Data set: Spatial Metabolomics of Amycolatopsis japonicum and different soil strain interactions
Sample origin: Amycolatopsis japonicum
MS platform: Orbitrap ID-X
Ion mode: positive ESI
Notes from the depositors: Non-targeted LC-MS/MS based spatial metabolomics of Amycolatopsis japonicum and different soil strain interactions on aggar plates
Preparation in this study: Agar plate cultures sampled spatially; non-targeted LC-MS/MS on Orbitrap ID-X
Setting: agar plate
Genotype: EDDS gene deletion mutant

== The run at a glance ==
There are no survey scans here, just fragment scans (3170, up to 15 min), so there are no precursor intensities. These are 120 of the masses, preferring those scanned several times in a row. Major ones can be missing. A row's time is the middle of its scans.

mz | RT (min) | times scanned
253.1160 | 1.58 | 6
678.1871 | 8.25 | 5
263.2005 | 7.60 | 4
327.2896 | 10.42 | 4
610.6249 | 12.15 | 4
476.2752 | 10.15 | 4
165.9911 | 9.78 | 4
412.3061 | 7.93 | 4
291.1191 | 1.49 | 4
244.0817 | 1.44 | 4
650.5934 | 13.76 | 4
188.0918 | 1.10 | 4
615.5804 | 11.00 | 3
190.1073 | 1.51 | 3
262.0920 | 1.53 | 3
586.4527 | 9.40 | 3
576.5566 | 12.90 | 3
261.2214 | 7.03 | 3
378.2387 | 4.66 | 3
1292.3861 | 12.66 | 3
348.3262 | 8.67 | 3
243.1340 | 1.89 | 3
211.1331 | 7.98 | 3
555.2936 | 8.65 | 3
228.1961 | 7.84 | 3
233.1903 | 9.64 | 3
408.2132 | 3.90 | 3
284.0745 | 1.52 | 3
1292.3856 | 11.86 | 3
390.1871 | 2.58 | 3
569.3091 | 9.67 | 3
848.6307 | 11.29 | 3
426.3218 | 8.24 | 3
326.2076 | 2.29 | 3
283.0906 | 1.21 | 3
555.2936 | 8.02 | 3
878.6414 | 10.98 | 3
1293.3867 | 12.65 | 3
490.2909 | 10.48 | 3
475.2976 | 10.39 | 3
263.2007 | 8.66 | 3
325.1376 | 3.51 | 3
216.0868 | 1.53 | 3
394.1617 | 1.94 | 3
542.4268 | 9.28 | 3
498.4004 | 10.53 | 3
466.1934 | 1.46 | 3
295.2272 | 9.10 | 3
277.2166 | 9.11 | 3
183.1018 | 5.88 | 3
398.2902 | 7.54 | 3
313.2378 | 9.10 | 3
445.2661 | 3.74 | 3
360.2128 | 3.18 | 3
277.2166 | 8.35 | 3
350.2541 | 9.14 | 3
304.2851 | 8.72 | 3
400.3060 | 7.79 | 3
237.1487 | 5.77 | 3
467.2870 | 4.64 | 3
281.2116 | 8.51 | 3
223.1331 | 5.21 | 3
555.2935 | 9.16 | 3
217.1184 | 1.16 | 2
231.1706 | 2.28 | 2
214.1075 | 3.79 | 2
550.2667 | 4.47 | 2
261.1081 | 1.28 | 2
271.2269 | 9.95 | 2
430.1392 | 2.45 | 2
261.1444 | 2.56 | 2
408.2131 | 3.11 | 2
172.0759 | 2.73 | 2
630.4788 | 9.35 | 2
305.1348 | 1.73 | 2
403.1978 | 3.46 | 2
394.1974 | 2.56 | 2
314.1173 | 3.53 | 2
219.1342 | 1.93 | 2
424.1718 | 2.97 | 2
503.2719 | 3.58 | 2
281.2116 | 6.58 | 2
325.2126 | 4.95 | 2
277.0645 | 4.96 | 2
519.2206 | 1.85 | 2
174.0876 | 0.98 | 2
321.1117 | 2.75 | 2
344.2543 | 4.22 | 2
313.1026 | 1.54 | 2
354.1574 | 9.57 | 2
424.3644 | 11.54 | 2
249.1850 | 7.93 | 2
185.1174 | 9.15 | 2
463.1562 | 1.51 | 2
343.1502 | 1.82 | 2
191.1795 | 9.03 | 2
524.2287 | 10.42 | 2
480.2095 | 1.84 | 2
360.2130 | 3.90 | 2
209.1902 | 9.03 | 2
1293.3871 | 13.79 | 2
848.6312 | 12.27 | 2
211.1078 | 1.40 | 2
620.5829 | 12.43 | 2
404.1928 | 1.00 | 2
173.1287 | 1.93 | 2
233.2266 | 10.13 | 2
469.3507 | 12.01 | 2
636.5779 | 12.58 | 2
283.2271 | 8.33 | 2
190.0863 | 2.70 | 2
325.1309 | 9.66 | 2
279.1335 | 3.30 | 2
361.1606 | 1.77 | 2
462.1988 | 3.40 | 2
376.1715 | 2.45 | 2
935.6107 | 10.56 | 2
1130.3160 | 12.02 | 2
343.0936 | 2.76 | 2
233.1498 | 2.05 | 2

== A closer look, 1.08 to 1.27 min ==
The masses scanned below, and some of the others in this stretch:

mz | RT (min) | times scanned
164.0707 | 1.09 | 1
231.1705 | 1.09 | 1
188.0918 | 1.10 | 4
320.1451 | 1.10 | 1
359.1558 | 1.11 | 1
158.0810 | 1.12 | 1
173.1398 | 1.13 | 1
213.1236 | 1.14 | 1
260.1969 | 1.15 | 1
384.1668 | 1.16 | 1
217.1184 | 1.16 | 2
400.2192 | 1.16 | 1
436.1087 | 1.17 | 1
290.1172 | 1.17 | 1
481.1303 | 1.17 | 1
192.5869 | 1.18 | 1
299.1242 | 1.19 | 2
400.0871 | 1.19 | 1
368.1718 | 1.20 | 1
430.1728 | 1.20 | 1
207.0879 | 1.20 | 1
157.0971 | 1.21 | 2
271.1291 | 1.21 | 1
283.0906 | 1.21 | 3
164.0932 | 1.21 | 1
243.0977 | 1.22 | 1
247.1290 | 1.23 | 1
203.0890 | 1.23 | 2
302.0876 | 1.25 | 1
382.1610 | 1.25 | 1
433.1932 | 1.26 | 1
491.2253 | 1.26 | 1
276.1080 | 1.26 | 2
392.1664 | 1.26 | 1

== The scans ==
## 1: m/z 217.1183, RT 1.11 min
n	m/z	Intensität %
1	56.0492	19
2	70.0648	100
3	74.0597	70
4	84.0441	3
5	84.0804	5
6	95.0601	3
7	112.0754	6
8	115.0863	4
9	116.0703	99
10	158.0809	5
Ion C9H17N2O4+, likely [M+H]+ of C9H16N2O4; structure open. Likely class: Carboxylic acids and derivatives.
Structure candidates for C9H16N2O4 [M+H]+, most likely first:
2,5-Bis(acetylamino)pentanoic acid, CC(=O)NCCCC(NC(C)=O)C(=O)O 26%
5-amino-2-(diacetylamino)pentanoic acid, CC(=O)N(C(C)=O)C(CCCN)C(=O)O 4%
other 70%
Assigned peaks:
56.0492 = C3H6N+
70.0648 = C4H8N+
74.0597 = C3H8NO+
84.0804 = C5H10N+
112.0754 = C6H10NO+
115.0863 = C5H11N2O+
116.0703 = C5H10NO2+
158.0809 = C7H12NO3+

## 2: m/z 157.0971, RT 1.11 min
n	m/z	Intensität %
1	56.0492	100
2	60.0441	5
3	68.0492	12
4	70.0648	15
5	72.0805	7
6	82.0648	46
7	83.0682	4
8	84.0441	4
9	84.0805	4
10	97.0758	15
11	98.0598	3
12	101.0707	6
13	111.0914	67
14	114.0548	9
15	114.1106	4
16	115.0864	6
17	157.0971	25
Ion C7H13N2O2+, likely [M+H]+ of C7H12N2O2; structure open. Likely class: Carboxylic acids and derivatives.
Assigned peaks:
56.0492 = C3H6N+
60.0441 = C2H6NO+
68.0492 = C4H6N+
70.0648 = C4H8N+
72.0805 = C4H10N+
82.0648 = C5H8N+
84.0805 = C5H10N+
97.0758 = C5H9N2+
101.0707 = C4H9N2O+
111.0914 = C6H11N2+
114.0548 = C5H8NO2+
115.0864 = C5H11N2O+
157.0971 = C7H13N2O2+ precursor

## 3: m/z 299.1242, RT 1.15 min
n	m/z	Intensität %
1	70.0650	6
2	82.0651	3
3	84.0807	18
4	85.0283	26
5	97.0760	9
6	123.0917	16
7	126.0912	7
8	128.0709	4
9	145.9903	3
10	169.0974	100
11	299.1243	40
The ion is C13H19N2O6+. Likely class: Carboxylic acids and derivatives.
Assigned peaks:
70.0650 = C4H8N+
84.0807 = C5H10N+
85.0283 = C4H5O2+
97.0760 = C5H9N2+
123.0917 = C7H11N2+
126.0912 = C7H12NO+
128.0709 = C6H10NO2+
169.0974 = C8H13N2O2+
299.1243 = C13H19N2O6+ precursor

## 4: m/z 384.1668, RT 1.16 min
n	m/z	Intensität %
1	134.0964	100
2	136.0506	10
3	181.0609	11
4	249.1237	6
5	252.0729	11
By mass alone: 134.0964 C9H12N+.

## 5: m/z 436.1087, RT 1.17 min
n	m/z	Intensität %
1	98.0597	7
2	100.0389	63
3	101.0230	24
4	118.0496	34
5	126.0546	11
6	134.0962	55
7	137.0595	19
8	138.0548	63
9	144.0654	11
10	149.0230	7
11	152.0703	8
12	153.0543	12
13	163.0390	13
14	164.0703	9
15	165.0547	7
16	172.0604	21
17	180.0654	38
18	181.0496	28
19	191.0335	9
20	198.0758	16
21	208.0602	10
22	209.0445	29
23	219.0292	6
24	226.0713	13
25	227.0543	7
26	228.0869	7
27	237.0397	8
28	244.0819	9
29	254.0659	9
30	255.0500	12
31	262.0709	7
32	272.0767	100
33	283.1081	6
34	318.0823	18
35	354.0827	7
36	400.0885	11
Level 4: C16H22NO13+.
Assigned peaks:
101.0230 = C4H5O3+
137.0595 = C8H9O2+
149.0230 = C8H5O3+
152.0703 = C8H10NO2+
153.0543 = C8H9O3+
163.0390 = C9H7O3+
164.0703 = C9H10NO2+
165.0547 = C9H9O3+
172.0604 = C7H10NO4+
180.0654 = C9H10NO3+
181.0496 = C9H9O4+
191.0335 = C10H7O4+
198.0758 = C9H12NO4+
208.0602 = C10H10NO4+
209.0445 = C10H9O5+
219.0292 = C11H7O5+
226.0713 = C10H12NO5+
227.0543 = C10H11O6+
228.0869 = C10H14NO5+
237.0397 = C11H9O6+
244.0819 = C10H14NO6+
254.0659 = C11H12NO6+
255.0500 = C11H11O7+
262.0709 = C13H12NO5+
272.0767 = C11H14NO7+
318.0823 = C12H16NO9+
354.0827 = C15H16NO9+
400.0885 = C16H18NO11+

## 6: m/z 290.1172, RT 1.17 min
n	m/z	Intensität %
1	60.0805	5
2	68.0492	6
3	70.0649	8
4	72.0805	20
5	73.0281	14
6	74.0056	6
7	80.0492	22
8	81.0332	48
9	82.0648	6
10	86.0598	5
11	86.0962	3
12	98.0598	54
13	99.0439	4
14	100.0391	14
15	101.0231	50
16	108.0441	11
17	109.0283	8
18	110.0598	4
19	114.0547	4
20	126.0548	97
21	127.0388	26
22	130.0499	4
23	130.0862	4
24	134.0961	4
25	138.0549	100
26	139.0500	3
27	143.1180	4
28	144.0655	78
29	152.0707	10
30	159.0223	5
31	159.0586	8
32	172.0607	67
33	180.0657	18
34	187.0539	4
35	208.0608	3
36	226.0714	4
Candidate ion formulas, none certain: C11H20N3O4S+ 0.77. If right, neutral C11H19N3O4S, [M+H]+. Assuming C11H20N3O4S+: fragments: 187.0539 C7H11N2O2S+, 180.0657 C9H10NO3+, 172.0607 C7H10NO4+, 159.0586 C6H11N2OS+, 159.0223 C5H7N2O2S+, 152.0707 C8H10NO2+, 144.0655 C6H10NO3+, 143.1180 C7H15N2O+, 138.0549 C7H8NO2+, 130.0499 C5H8NO3+, 127.0388 C6H7O3+, 126.0548 C6H8NO2+, 109.0283 C6H5O2+, 108.0441 C6H6NO+, 101.0231 C4H5O3+, 100.0391 C4H6NO2+, 99.0439 C5H7O2+, 98.0598 C5H8NO+, 86.0598 C4H8NO+, 82.0648 C5H8N+, 81.0332 C5H5O+, 80.0492 C5H6N+, 74.0056 C2H4NS+, 73.0281 C3H5O2+, 72.0805 C4H10N+, 70.0649 C4H8N+, 68.0492 C4H6N+, 60.0805 C3H10N+.

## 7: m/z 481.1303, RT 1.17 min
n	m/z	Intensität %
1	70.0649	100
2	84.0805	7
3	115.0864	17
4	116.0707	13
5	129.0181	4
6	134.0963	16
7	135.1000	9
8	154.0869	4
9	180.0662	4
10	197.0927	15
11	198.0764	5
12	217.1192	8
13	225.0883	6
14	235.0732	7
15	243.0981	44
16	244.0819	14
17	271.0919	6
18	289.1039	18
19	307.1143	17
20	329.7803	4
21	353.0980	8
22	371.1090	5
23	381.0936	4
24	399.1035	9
By mass alone: 134.0963 C9H12N+, 116.0707 C5H10NO2+, 115.0864 C5H11N2O+, 84.0805 C5H10N+, 70.0649 C4H8N+. Often a marker: 70.0649 (proline immonium); isomers are possible.

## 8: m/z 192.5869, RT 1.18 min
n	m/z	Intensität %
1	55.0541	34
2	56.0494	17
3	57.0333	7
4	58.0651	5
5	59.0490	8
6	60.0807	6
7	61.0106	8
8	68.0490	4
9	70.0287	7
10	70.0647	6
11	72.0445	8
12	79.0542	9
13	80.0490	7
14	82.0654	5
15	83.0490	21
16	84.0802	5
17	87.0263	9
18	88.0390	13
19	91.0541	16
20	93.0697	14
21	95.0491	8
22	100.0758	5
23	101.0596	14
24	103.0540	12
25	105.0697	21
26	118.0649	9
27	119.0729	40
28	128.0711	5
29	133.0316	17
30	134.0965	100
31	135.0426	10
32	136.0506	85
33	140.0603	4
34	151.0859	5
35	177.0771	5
Not annotated.

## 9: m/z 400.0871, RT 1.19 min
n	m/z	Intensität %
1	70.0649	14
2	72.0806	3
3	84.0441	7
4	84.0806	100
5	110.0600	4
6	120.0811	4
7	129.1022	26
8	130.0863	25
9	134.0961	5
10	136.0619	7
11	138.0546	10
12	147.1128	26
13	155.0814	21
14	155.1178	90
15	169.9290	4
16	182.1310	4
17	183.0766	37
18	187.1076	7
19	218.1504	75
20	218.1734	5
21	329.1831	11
By mass alone: 155.1178 C8H15N2O+, 155.0814 C7H11N2O2+, 147.1128 C6H15N2O2+, 138.0546 C7H8NO2+, 136.0619 C5H6N5+, 134.0961 C9H12N+, 130.0863 C6H12NO2+, 129.1022 C6H13N2O+, 84.0806 C5H10N+, 84.0441 C4H6NO+, 70.0649 C4H8N+. Often a marker: 84.0806 (lysine or pipecolate immonium); isomers are possible. Candidate ion formulas, none certain: C16H23BrN3O4+ 0.25.

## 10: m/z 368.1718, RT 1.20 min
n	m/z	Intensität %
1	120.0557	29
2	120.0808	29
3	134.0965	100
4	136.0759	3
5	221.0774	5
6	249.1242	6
By mass alone: 134.0965 C9H12N+, 120.0808 C8H10N+, 120.0557 C6H6N3+. Often a marker: 120.0808 (phenylalanine immonium); isomers are possible.

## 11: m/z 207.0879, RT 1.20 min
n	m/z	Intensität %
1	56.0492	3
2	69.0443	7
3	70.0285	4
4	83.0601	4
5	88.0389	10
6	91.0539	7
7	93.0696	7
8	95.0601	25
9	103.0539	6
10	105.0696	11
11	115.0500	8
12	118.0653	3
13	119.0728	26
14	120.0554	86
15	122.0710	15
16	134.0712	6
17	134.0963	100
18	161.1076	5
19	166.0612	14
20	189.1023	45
By mass alone: 134.0963 C9H12N+, 134.0712 C7H8N3+, 122.0710 C6H8N3+, 120.0554 C6H6N3+, 115.0500 C4H7N2O2+, 105.0696 C8H9+, 103.0539 C8H7+, 95.0601 C5H7N2+, 91.0539 C7H7+, 88.0389 C3H6NO2+, 69.0443 C3H5N2+.

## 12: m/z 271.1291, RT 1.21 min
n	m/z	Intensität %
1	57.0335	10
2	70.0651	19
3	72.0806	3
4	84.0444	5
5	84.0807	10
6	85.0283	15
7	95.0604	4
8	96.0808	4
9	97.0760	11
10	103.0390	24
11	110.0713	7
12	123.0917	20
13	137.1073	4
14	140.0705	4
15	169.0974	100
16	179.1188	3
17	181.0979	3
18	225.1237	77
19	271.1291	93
Best ion formula, uncertain: C12H19N2O5+. Likely class: Carboxylic acids and derivatives.
Assigned peaks:
57.0335 = C3H5O+
70.0651 = C4H8N+
84.0444 = C4H6NO+
84.0807 = C5H10N+
85.0283 = C4H5O2+
95.0604 = C5H7N2+
96.0808 = C6H10N+
97.0760 = C5H9N2+
103.0390 = C4H7O3+
123.0917 = C7H11N2+
137.1073 = C8H13N2+
169.0974 = C8H13N2O2+
225.1237 = C11H17N2O3+
271.1291 = C12H19N2O5+ precursor

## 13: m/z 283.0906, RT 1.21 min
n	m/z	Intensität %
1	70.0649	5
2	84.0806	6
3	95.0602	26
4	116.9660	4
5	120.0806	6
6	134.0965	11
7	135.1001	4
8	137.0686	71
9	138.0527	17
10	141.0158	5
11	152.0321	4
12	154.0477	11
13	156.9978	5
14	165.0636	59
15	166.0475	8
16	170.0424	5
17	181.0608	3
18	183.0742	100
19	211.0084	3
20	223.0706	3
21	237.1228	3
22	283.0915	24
Ion C10H16N2NaO6+, likely [M+Na]+ of C10H16N2O6; structure open. Another ion of the same compound would help confirm this.
Assigned peaks:
70.0649 = C4H8N+
84.0806 = C5H10N+
95.0602 = C5H7N2+
120.0806 = C8H10N+
134.0965 = C9H12N+
137.0686 = C5H10N2NaO+
138.0527 = C5H9NNaO2+
141.0158 = C4H6NaO4+
152.0321 = C5H7NNaO3+
154.0477 = C5H9NNaO3+
165.0636 = C6H10N2NaO2+
166.0475 = C6H9NNaO3+
170.0424 = C5H9NNaO4+
183.0742 = C6H12N2NaO3+
283.0915 = C10H16N2NaO6+ precursor

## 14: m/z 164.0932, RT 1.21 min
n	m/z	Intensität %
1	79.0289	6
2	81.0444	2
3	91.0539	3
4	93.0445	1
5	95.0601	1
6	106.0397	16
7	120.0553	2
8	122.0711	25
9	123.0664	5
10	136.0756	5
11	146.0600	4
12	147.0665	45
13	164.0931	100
Ion C7H10N5+, likely [M+H]+ of C7H9N5; structure open.
Assigned peaks:
79.0289 = C4H3N2+
81.0444 = C4H5N2+
106.0397 = C5H4N3+
120.0553 = C6H6N3+
122.0711 = C6H8N3+
123.0664 = C5H7N4+
147.0665 = C7H7N4+
164.0931 = C7H10N5+ precursor

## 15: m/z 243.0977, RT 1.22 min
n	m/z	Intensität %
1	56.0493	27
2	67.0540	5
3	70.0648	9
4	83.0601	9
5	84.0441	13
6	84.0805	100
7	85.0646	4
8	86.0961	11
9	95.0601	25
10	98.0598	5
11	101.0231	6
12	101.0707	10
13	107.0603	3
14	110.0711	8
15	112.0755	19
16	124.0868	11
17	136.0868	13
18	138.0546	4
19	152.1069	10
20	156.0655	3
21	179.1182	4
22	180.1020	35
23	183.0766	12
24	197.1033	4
Best ion formula, uncertain: C10H15N2O5+.
Assigned peaks:
56.0493 = C3H6N+
67.0540 = C5H7+
70.0648 = C4H8N+
83.0601 = C4H7N2+
84.0441 = C4H6NO+
84.0805 = C5H10N+
86.0961 = C5H12N+
95.0601 = C5H7N2+
98.0598 = C5H8NO+
101.0231 = C4H5O3+
101.0707 = C4H9N2O+
112.0755 = C6H10NO+
152.1069 = C9H14NO+
183.0766 = C8H11N2O3+

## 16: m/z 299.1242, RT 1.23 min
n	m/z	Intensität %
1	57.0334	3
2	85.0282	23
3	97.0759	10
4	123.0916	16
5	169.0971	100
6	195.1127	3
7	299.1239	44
The ion is C13H19N2O6+. Likely class: Carboxylic acids and derivatives.
Assigned peaks:
85.0282 = C4H5O2+
97.0759 = C5H9N2+
123.0916 = C7H11N2+
169.0971 = C8H13N2O2+
299.1239 = C13H19N2O6+ precursor

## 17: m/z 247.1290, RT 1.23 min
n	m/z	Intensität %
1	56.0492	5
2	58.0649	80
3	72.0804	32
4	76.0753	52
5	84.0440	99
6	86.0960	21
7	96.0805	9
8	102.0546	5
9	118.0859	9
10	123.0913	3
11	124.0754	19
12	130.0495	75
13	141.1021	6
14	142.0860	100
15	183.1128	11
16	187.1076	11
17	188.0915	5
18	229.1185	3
Ion C10H19N2O5+, likely [M+H]+ of C10H18N2O5; structure open.
Assigned peaks:
56.0492 = C3H6N+
58.0649 = C3H8N+
72.0804 = C4H10N+
76.0753 = C3H10NO+
84.0440 = C4H6NO+
86.0960 = C5H12N+
96.0805 = C6H10N+
102.0546 = C4H8NO2+
118.0859 = C5H12NO2+
124.0754 = C7H10NO+
130.0495 = C5H8NO3+
141.1021 = C7H13N2O+
142.0860 = C7H12NO2+
183.1128 = C9H15N2O2+
187.1076 = C8H15N2O3+
188.0915 = C8H14NO4+

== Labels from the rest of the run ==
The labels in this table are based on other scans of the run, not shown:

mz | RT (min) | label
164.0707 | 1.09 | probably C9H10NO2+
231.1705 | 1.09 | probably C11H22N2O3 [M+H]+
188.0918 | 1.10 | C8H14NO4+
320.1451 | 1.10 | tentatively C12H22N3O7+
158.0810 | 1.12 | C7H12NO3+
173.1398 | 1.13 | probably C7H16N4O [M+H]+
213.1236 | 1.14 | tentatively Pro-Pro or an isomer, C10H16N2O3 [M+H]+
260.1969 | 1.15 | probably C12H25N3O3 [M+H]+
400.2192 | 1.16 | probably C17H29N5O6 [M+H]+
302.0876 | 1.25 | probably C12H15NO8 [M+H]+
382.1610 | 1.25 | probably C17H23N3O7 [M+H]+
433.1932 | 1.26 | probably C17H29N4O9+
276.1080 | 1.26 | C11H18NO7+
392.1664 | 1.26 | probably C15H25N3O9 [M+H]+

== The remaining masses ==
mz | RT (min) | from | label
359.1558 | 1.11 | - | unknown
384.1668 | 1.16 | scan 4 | unknown
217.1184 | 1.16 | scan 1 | probably C9H16N2O4 [M+H]+
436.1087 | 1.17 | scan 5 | C16H22NO13+
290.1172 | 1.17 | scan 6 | unknown
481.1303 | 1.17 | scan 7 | unknown
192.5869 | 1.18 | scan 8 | unknown
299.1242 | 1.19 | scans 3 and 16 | C13H19N2O6+
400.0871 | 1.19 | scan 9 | unknown
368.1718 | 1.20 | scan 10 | unknown
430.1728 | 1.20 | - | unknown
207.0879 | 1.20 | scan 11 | unknown
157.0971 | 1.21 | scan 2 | probably C7H12N2O2 [M+H]+
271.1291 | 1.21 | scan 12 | tentatively C12H19N2O5+
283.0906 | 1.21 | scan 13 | probably C10H16N2O6 [M+Na]+
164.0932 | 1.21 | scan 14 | probably C7H9N5 [M+H]+
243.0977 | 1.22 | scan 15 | tentatively C10H15N2O5+
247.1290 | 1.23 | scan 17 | probably C10H18N2O5 [M+H]+
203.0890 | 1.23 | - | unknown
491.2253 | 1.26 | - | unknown